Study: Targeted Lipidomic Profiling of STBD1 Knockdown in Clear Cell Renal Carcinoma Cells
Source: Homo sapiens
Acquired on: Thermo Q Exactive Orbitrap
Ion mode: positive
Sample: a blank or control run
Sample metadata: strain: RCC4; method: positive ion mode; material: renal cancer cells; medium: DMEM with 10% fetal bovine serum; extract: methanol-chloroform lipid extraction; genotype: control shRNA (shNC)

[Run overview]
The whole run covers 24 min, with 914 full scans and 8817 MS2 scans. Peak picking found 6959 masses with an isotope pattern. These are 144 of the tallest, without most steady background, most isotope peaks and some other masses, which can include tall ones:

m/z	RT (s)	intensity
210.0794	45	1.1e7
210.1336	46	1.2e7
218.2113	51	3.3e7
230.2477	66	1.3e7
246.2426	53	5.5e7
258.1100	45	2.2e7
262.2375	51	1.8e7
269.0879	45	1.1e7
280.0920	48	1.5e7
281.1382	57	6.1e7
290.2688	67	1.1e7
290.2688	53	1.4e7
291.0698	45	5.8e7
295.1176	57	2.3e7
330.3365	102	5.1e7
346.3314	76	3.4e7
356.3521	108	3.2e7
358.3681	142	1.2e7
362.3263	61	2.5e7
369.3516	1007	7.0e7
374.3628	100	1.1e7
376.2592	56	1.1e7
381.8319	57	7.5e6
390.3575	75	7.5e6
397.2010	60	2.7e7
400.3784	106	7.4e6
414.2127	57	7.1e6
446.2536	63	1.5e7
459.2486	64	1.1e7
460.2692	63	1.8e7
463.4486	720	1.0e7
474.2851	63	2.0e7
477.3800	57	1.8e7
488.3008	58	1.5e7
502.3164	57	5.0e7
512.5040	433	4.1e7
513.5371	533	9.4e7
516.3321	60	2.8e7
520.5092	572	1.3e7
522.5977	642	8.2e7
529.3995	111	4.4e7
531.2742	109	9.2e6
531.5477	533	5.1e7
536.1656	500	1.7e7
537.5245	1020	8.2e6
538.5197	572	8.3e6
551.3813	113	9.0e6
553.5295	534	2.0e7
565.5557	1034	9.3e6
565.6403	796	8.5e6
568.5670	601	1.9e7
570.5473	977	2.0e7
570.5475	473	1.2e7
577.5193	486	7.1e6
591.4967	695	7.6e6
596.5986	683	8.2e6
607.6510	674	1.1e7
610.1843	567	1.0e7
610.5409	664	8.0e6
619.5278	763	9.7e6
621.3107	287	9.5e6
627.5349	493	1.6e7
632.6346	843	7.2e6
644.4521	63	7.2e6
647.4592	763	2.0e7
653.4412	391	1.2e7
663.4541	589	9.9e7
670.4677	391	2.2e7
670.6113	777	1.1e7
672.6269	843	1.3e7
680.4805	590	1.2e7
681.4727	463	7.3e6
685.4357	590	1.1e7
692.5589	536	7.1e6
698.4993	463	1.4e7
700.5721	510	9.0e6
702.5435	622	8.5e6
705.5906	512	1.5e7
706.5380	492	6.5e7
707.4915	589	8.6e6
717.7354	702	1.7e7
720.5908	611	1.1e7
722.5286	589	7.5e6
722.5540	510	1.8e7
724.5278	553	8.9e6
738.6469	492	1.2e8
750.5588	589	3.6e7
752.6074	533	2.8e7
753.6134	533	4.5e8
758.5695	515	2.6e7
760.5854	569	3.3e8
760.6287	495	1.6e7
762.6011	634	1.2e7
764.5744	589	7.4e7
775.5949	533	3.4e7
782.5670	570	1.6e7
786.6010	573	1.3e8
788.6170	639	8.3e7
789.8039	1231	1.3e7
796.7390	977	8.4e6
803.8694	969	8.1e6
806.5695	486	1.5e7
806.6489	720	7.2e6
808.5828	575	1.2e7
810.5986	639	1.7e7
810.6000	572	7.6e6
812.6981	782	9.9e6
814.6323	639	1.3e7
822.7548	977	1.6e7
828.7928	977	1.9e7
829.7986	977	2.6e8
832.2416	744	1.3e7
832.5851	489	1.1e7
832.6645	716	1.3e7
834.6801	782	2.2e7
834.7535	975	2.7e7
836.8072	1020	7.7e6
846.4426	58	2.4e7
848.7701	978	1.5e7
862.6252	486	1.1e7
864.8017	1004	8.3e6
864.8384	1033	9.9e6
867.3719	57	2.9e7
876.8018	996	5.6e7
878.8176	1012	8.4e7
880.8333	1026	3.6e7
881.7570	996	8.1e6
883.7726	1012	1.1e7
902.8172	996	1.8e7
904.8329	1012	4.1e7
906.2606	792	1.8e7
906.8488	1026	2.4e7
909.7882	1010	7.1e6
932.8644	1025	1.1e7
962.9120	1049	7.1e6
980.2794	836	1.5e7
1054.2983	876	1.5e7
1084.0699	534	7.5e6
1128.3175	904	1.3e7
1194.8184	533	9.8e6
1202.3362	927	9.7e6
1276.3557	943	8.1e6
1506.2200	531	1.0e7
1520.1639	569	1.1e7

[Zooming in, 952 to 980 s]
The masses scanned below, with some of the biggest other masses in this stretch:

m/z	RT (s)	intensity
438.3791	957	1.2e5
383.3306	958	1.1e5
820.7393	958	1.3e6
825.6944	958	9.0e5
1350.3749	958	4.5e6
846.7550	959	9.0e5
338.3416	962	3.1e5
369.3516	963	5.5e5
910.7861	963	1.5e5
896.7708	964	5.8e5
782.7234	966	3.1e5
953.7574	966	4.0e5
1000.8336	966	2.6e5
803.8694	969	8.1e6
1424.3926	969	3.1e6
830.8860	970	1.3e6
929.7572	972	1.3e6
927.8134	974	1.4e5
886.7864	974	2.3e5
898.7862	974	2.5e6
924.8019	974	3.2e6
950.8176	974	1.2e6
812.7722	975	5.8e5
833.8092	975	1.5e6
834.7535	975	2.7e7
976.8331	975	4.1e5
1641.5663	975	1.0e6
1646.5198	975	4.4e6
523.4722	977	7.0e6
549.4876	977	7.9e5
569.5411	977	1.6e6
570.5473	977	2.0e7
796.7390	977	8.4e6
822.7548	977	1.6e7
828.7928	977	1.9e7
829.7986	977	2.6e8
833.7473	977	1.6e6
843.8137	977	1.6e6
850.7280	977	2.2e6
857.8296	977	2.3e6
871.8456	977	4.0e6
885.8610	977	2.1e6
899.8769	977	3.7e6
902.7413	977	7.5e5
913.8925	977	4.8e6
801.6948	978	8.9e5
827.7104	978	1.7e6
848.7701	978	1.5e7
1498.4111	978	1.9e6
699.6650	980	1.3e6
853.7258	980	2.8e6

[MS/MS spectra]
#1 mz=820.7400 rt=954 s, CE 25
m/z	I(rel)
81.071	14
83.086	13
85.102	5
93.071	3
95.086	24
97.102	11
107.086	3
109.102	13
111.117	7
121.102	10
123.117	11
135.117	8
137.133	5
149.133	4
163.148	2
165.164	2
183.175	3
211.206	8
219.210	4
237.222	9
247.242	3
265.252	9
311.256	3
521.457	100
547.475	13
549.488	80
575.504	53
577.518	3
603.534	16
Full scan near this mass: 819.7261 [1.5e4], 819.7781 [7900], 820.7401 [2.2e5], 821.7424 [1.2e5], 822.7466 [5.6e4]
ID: Lipid: TG 48:2 (C51H94O6, [M+NH4]+).
Peak assignments:
  547.475 C35H63O4+
  237.222 C16H29O+
  211.206 C14H27O+
  149.133 C11H17+
  137.133 C10H17+
  135.117 C10H15+
  123.117 C9H15+
  121.102 C9H13+
  111.117 C8H15+
  109.102 C8H13+
  97.102 C7H13+
  95.086 C7H11+
  85.102 C6H13+
  83.086 C6H11+
  81.071 C6H9+

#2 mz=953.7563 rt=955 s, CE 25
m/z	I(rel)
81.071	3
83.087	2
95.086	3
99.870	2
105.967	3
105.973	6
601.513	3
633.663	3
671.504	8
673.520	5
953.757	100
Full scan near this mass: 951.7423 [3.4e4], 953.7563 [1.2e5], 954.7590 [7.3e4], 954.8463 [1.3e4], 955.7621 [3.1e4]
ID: Likely formula C61H102O6 ([M+Na]+, ion C61H102NaO6+). A better scan would help confirm this. (p = 0.90).
Peak assignments:
  953.757 C61H102NaO6+ (precursor)
  673.520 C43H70NaO4+
  671.504 C43H68NaO4+
  95.086 C7H11+
  83.087 C6H11+
  81.071 C6H9+

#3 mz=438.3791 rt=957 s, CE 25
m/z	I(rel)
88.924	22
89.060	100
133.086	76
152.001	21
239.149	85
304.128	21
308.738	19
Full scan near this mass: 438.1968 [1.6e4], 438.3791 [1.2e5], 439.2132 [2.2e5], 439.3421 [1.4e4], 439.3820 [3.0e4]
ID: Likely formula C23H48O6 ([M+NH4]+, ion C23H52NO6+). (p = 0.90).
Chance of each structure for C23H48O6 [M+NH4]+:
  2-[2-[2-[2-(2-tridecoxyethoxy)ethoxy]ethoxy]ethoxy]ethanol, CCCCCCCCCCCCCOCCOCCOCCOCCOCCO 0.15
  CCCCCCCCCCCC(C)OCCOCCOCCOCCOCCO (in silico) 0.05
  something else 0.80

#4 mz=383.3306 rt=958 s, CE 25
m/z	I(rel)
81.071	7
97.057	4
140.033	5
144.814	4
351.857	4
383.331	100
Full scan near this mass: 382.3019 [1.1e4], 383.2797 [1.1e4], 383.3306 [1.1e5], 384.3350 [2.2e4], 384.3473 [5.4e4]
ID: Best ion formula, uncertain: C27H43O+. A better scan would help confirm this.

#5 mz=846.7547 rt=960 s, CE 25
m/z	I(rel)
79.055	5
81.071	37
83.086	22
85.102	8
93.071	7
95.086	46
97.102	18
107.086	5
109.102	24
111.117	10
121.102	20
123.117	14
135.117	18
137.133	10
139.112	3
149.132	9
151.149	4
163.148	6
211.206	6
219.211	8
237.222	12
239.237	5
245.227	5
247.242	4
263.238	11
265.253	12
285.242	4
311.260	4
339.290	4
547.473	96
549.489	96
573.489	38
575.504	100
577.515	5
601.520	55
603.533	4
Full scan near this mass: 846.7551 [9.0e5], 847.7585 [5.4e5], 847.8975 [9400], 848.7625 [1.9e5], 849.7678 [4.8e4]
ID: [M+NH4]+ of TG 50:3, C53H96O6 (rule-based lipid annotation).
Peak assignments:
  311.260 C19H35O3+
  265.253 C18H33O+
  263.238 C18H31O+
  245.227 C18H29+
  239.237 C16H31O+
  237.222 C16H29O+
  219.211 C16H27+
  211.206 C14H27O+
  163.148 C12H19+
  151.149 C11H19+
  149.132 C11H17+
  137.133 C10H17+
  135.117 C10H15+
  123.117 C9H15+
  121.102 C9H13+
  111.117 C8H15+
  109.102 C8H13+
  107.086 C8H11+
  97.102 C7H13+
  95.086 C7H11+
  93.071 C7H9+
  85.102 C6H13+
  83.086 C6H11+
  81.071 C6H9+
  79.055 C6H7+

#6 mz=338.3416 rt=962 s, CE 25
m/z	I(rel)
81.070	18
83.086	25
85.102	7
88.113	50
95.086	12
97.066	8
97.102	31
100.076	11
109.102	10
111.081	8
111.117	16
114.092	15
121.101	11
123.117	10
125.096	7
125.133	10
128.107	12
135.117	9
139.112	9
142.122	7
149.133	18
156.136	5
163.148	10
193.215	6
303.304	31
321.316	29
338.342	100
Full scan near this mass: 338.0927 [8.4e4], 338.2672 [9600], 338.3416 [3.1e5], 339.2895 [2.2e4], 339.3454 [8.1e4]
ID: Likely formula C22H43NO ([M+H]+, ion C22H44NO+). (p = 0.94).
Peak assignments:
  338.342 C22H44NO+ (precursor)
  321.316 C22H41O+ loss of NH3
  149.133 C11H17+
  139.112 C9H15O+
  128.107 C7H14NO+
  125.133 C9H17+
  123.117 C9H15+
  121.101 C9H13+
  114.092 C6H12NO+
  111.117 C8H15+
  111.081 C7H11O+
  109.102 C8H13+
  100.076 C5H10NO+
  97.102 C7H13+
  97.066 C6H9O+
  95.086 C7H11+
  88.113 C5H14N+
  85.102 C6H13+
  83.086 C6H11+
  81.070 C6H9+

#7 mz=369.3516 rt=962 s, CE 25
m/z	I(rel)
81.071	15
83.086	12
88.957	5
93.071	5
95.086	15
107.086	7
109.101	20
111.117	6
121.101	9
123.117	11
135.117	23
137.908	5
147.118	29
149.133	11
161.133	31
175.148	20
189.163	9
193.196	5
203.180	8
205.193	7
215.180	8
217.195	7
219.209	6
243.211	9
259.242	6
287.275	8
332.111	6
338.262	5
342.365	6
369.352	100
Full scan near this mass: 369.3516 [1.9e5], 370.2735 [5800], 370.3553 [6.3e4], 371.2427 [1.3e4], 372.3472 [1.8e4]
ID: Tentatively Cholesterol, CC(C)CCCC(C)C1CCC2C3CC=C4CC(O)CCC4(C)C3CCC12C (C27H46O, [M+H-H2O]+). (p = 0.52).
Chance of each structure for C27H46O [M+H-H2O]+:
  Cholesterol, CC(C)CCCC(C)C1CCC2C3CC=C4CC(O)CCC4(C)C3CCC12C 0.52
  something else 0.48
Peak assignments:
  369.352 C27H45+ (precursor)
  287.275 C21H35+ loss of C6H10
  243.211 C18H27+
  215.180 C16H23+
  203.180 C15H23+
  193.196 C14H25+
  175.148 C13H19+
  161.133 C12H17+
  149.133 C11H17+
  147.118 C11H15+
  135.117 C10H15+
  123.117 C9H15+
  121.101 C9H13+
  111.117 C8H15+
  109.101 C8H13+
  107.086 C8H11+
  95.086 C7H11+
  93.071 C7H9+
  83.086 C6H11+
  81.071 C6H9+

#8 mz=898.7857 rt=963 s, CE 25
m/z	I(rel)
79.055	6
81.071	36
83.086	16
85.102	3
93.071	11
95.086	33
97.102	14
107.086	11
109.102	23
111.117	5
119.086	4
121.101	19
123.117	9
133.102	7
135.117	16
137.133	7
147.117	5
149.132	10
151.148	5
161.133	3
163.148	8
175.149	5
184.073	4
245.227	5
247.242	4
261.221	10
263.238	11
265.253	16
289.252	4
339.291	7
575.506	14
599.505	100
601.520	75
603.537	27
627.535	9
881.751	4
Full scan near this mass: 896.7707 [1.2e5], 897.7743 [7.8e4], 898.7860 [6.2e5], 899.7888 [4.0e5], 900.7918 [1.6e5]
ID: [M+NH4]+ of TG 54:5, C57H100O6 (rule-based lipid annotation).
Peak assignments:
  603.537 C39H71O4+
  599.505 C39H67O4+
  575.506 C37H67O4+
  339.291 C21H39O3+
  263.238 C18H31O+
  245.227 C18H29+
  175.149 C13H19+
  163.148 C12H19+
  151.148 C11H19+
  149.132 C11H17+
  147.117 C11H15+
  137.133 C10H17+
  135.117 C10H15+
  133.102 C10H13+
  123.117 C9H15+
  121.101 C9H13+
  111.117 C8H15+
  109.102 C8H13+
  107.086 C8H11+
  97.102 C7H13+
  95.086 C7H11+
  93.071 C7H9+
  83.086 C6H11+
  81.071 C6H9+
  79.055 C6H7+

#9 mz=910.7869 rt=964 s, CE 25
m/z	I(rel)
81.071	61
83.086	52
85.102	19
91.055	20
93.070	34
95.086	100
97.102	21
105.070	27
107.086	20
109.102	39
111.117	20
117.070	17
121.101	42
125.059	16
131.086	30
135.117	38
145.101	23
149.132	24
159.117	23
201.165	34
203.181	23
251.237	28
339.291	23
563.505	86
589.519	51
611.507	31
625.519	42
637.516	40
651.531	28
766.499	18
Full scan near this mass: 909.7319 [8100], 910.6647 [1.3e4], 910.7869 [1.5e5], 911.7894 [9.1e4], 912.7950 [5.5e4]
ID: Level 3: TG 55:6 | C58H100O6 | [M+NH4]+. Only the total of carbons and double bonds is known.
Peak assignments:
  611.507 C40H67O4+
  563.505 C36H67O4+
  339.291 C21H39O3+
  203.181 C15H23+
  201.165 C15H21+
  159.117 C12H15+
  149.132 C11H17+
  145.101 C11H13+
  135.117 C10H15+
  131.086 C10H11+
  121.101 C9H13+
  117.070 C9H9+
  111.117 C8H15+
  109.102 C8H13+
  107.086 C8H11+
  105.070 C8H9+
  97.102 C7H13+
  95.086 C7H11+
  93.070 C7H9+
  91.055 C7H7+
  85.102 C6H13+
  83.086 C6H11+
  81.071 C6H9+

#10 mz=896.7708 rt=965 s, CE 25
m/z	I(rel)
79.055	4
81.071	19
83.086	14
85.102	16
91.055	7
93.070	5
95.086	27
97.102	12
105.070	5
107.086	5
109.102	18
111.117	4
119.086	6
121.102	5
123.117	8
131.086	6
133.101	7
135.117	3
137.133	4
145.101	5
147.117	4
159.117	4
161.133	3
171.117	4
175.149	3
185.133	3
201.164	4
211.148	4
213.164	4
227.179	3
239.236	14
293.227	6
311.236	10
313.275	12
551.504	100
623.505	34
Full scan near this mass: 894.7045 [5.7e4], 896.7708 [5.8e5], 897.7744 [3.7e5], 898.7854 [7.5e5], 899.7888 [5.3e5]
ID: Lipid: TG 54:6 (C57H98O6, [M+NH4]+).
Peak assignments:
  623.505 C41H67O4+
  313.275 C19H37O3+
  201.164 C15H21+
  171.117 C13H15+
  147.117 C11H15+
  145.101 C11H13+
  133.101 C10H13+
  131.086 C10H11+
  123.117 C9H15+
  121.102 C9H13+
  119.086 C9H11+
  109.102 C8H13+
  107.086 C8H11+
  105.070 C8H9+
  97.102 C7H13+
  95.086 C7H11+
  93.070 C7H9+
  91.055 C7H7+
  85.102 C6H13+
  83.086 C6H11+
  81.071 C6H9+

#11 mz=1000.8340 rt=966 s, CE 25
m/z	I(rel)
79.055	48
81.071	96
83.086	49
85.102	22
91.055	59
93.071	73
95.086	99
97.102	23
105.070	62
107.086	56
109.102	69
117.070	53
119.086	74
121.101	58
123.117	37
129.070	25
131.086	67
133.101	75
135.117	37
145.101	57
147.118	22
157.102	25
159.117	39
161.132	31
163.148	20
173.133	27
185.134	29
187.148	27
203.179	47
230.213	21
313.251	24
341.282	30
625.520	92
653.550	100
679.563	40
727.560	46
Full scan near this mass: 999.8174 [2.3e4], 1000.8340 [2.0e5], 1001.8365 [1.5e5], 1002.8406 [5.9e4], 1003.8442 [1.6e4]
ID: The ion is C65H110NO6+. (p = 0.98).
Peak assignments:
  230.213 C13H28NO2+
  187.148 C14H19+
  185.134 C14H17+
  173.133 C13H17+
  161.132 C12H17+
  159.117 C12H15+
  157.102 C12H13+
  147.118 C11H15+
  145.101 C11H13+
  135.117 C10H15+
  133.101 C10H13+
  131.086 C10H11+
  129.070 C10H9+
  123.117 C9H15+
  121.101 C9H13+
  119.086 C9H11+
  117.070 C9H9+
  109.102 C8H13+
  107.086 C8H11+
  105.070 C8H9+
  97.102 C7H13+
  95.086 C7H11+
  93.071 C7H9+
  91.055 C7H7+
  85.102 C6H13+
  83.086 C6H11+
  81.071 C6H9+
  79.055 C6H7+

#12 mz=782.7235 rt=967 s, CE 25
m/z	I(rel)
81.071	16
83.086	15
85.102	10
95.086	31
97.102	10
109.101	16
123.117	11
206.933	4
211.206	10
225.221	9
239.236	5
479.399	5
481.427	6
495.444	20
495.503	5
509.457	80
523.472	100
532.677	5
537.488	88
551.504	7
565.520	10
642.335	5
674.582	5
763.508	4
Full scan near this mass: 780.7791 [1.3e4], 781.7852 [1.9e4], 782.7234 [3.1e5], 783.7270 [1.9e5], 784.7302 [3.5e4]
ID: triacylglycerol; TG 45:0; C48H92O6; [M+NH4]+.
Peak assignments:
  565.520 C36H69O4+
  495.444 C31H59O4+
  481.427 C30H57O4+
  211.206 C14H27O+
  123.117 C9H15+
  109.101 C8H13+
  97.102 C7H13+
  95.086 C7H11+
  85.102 C6H13+
  83.086 C6H11+
  81.071 C6H9+

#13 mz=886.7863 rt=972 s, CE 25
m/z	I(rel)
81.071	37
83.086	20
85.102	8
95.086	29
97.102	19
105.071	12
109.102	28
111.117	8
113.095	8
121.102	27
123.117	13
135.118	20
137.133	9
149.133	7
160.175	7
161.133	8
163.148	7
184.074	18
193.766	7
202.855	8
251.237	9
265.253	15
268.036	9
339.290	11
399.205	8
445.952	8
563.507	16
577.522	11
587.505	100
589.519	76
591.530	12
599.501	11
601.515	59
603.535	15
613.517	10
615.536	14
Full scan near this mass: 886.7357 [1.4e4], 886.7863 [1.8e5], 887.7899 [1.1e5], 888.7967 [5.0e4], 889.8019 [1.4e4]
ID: [M+NH4]+ of TG 53:4, C56H100O6 (rule-based lipid annotation).
Peak assignments:
  615.536 C40H71O4+
  587.505 C38H67O4+
  577.522 C37H69O4+
  563.507 C36H67O4+
  265.253 C18H33O+
  163.148 C12H19+
  161.133 C12H17+
  149.133 C11H17+
  137.133 C10H17+
  135.118 C10H15+
  123.117 C9H15+
  121.102 C9H13+
  111.117 C8H15+
  109.102 C8H13+
  105.071 C8H9+
  97.102 C7H13+
  95.086 C7H11+
  85.102 C6H13+
  83.086 C6H11+
  81.071 C6H9+

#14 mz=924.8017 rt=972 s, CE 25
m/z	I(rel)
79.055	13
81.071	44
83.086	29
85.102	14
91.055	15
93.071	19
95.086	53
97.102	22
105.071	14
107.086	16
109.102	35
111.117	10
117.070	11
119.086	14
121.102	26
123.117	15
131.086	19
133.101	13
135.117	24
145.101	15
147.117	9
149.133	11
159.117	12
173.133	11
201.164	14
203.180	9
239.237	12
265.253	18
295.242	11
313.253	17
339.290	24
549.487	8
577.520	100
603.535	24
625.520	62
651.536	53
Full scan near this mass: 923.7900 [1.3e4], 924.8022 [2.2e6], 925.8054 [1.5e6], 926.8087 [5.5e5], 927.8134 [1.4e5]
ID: Level 3: TG 56:6 | C59H102O6 | [M+NH4]+.
Peak assignments:
  339.290 C21H39O3+
  203.180 C15H23+
  201.164 C15H21+
  173.133 C13H17+
  159.117 C12H15+
  149.133 C11H17+
  147.117 C11H15+
  145.101 C11H13+
  135.117 C10H15+
  133.101 C10H13+
  131.086 C10H11+
  123.117 C9H15+
  121.102 C9H13+
  119.086 C9H11+
  117.070 C9H9+
  111.117 C8H15+
  109.102 C8H13+
  107.086 C8H11+
  105.071 C8H9+
  97.102 C7H13+
  95.086 C7H11+
  93.071 C7H9+
  91.055 C7H7+
  85.102 C6H13+
  83.086 C6H11+
  81.071 C6H9+
  79.055 C6H7+

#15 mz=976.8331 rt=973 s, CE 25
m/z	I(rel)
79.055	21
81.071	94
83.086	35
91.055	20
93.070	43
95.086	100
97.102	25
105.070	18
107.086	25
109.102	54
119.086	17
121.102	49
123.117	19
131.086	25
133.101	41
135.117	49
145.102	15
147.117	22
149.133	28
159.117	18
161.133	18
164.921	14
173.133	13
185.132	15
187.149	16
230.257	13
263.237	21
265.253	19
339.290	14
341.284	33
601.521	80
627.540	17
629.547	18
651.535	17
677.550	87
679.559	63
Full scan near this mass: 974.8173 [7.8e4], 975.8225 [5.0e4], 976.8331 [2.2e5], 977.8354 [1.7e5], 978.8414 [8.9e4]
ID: The ion is C63H110NO6+. (p = 0.99).
Peak assignments:
  679.559 C44H73NO4+•
  627.540 C44H69NO+•
  601.521 C39H69O4+
  339.290 C21H39O3+
  187.149 C14H19+
  173.133 C13H17+
  161.133 C12H17+
  159.117 C12H15+
  149.133 C11H17+
  147.117 C11H15+
  145.102 C11H13+
  135.117 C10H15+
  133.101 C10H13+
  131.086 C10H11+
  123.117 C9H15+
  121.102 C9H13+
  119.086 C9H11+
  109.102 C8H13+
  107.086 C8H11+
  105.070 C8H9+
  97.102 C7H13+
  95.086 C7H11+
  93.070 C7H9+
  91.055 C7H7+
  83.086 C6H11+
  81.071 C6H9+
  79.055 C6H7+

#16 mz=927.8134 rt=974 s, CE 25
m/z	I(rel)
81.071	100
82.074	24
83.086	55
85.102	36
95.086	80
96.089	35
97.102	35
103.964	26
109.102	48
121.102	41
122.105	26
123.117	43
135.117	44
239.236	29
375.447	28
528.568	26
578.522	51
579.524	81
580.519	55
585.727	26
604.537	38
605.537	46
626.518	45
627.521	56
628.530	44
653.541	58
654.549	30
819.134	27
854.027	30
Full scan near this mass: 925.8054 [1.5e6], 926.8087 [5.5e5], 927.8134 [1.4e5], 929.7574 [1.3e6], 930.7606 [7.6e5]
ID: The ion is C58H107N2O6+. This ion alone may not settle the call. (p = 0.97).
Peak assignments:
  654.549 C42H72NO4+
  653.541 C42H71NO4+•
  626.518 C40H68NO4+
  135.117 C10H15+
  123.117 C9H15+
  121.102 C9H13+
  109.102 C8H13+
  97.102 C7H13+
  95.086 C7H11+
  85.102 C6H13+
  83.086 C6H11+
  81.071 C6H9+

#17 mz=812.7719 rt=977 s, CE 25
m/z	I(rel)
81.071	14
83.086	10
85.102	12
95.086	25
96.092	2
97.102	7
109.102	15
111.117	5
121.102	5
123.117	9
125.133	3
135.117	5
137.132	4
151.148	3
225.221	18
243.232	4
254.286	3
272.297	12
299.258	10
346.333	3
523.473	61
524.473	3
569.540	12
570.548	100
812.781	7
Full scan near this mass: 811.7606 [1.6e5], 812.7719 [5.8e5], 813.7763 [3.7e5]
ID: Small ions: 123.117 C9H15+, 109.102 C8H13+, 95.086 C7H11+, 85.102 C6H13+, 83.086 C6H11+, 81.071 C6H9+.

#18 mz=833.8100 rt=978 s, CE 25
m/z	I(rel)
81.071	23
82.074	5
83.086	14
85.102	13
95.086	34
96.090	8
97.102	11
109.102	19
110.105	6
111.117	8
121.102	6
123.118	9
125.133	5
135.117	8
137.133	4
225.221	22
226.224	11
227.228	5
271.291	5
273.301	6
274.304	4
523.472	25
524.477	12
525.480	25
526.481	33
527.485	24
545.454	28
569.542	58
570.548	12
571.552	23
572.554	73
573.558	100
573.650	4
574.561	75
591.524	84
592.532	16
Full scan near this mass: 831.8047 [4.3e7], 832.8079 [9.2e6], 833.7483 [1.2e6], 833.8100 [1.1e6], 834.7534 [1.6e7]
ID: Small ions: 135.117 C10H15+, 123.118 C9H15+, 121.102 C9H13+, 111.117 C8H15+, 109.102 C8H13+, 95.086 C7H11+, 85.102 C6H13+, 83.086 C6H11+, 81.071 C6H9+. The spectrum may be mixed.

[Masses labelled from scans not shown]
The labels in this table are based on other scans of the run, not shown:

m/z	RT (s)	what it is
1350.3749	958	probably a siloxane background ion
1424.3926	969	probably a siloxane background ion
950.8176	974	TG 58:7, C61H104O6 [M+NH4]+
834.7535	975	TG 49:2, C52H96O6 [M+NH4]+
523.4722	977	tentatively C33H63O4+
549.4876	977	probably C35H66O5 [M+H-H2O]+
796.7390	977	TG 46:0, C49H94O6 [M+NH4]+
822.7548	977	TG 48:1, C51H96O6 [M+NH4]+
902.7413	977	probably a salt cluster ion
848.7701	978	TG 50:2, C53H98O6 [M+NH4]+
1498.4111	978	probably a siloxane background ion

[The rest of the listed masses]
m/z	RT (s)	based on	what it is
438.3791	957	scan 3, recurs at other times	probably C23H48O6 [M+NH4]+ (perhaps background, or a peak's tail)
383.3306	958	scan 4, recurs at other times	tentatively C27H43O+ (perhaps background, or a peak's tail)
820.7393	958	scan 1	TG 48:2, C51H94O6 [M+NH4]+
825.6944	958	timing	probably [M+Na]+ of the molecule that gives 820.7393 (TG 48:2)
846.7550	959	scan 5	TG 50:3, C53H96O6 [M+NH4]+
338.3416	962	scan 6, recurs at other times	probably C22H43NO [M+H]+ (perhaps background, or a peak's tail)
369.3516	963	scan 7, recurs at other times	tentatively Cholesterol, C27H46O [M+H-H2O]+ (perhaps background, or a peak's tail)
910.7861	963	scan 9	TG 55:6, C58H100O6 [M+NH4]+
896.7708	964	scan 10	TG 54:6, C57H98O6 [M+NH4]+
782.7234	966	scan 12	TG 45:0, C48H92O6 [M+NH4]+
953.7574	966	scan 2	probably C61H102O6 [M+Na]+
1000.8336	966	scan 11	C65H110NO6+
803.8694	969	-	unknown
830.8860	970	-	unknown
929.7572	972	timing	probably [M+Na]+ of the molecule that gives 924.8019 (TG 56:6)
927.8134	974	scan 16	probably C58H107N2O6+
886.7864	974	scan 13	TG 53:4, C56H100O6 [M+NH4]+
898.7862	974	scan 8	TG 54:5, C57H100O6 [M+NH4]+
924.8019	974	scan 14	TG 56:6, C59H102O6 [M+NH4]+
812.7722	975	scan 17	unknown
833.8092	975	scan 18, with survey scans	probably an isotope peak of 829.7986
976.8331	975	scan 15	C63H110NO6+
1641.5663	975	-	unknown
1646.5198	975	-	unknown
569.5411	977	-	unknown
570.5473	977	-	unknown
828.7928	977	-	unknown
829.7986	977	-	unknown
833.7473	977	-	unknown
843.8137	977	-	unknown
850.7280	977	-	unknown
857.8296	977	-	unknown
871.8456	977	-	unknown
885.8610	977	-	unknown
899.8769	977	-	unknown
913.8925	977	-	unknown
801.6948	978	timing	probably [M+Na]+ of the molecule that gives 796.7390 (TG 46:0)
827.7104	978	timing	probably [M+Na]+ of the molecule that gives 822.7548 (TG 48:1)
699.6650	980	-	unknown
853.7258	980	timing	probably [M+Na]+ of the molecule that gives 848.7701 (TG 50:2)

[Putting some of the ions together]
- At 958 s, 2 masses probably come from one molecule, TG 48:2 (C51H94O6): 820.7393 [M+NH4]+ and 825.6944 [M+Na]+.
- At 974 s, 2 masses probably come from one molecule, TG 56:6 (C59H102O6): 924.8019 [M+NH4]+ and 929.7572 [M+Na]+.
- At 977 s, 2 masses probably come from one molecule, TG 48:1 (C51H96O6): 822.7548 [M+NH4]+ and 827.7104 [M+Na]+.
- At 977 s, 2 masses probably come from one molecule, TG 46:0 (C49H94O6): 796.7390 [M+NH4]+ and 801.6948 [M+Na]+.
- At 978 s, 2 masses probably come from one molecule, TG 50:2 (C53H98O6): 848.7701 [M+NH4]+ and 853.7258 [M+Na]+.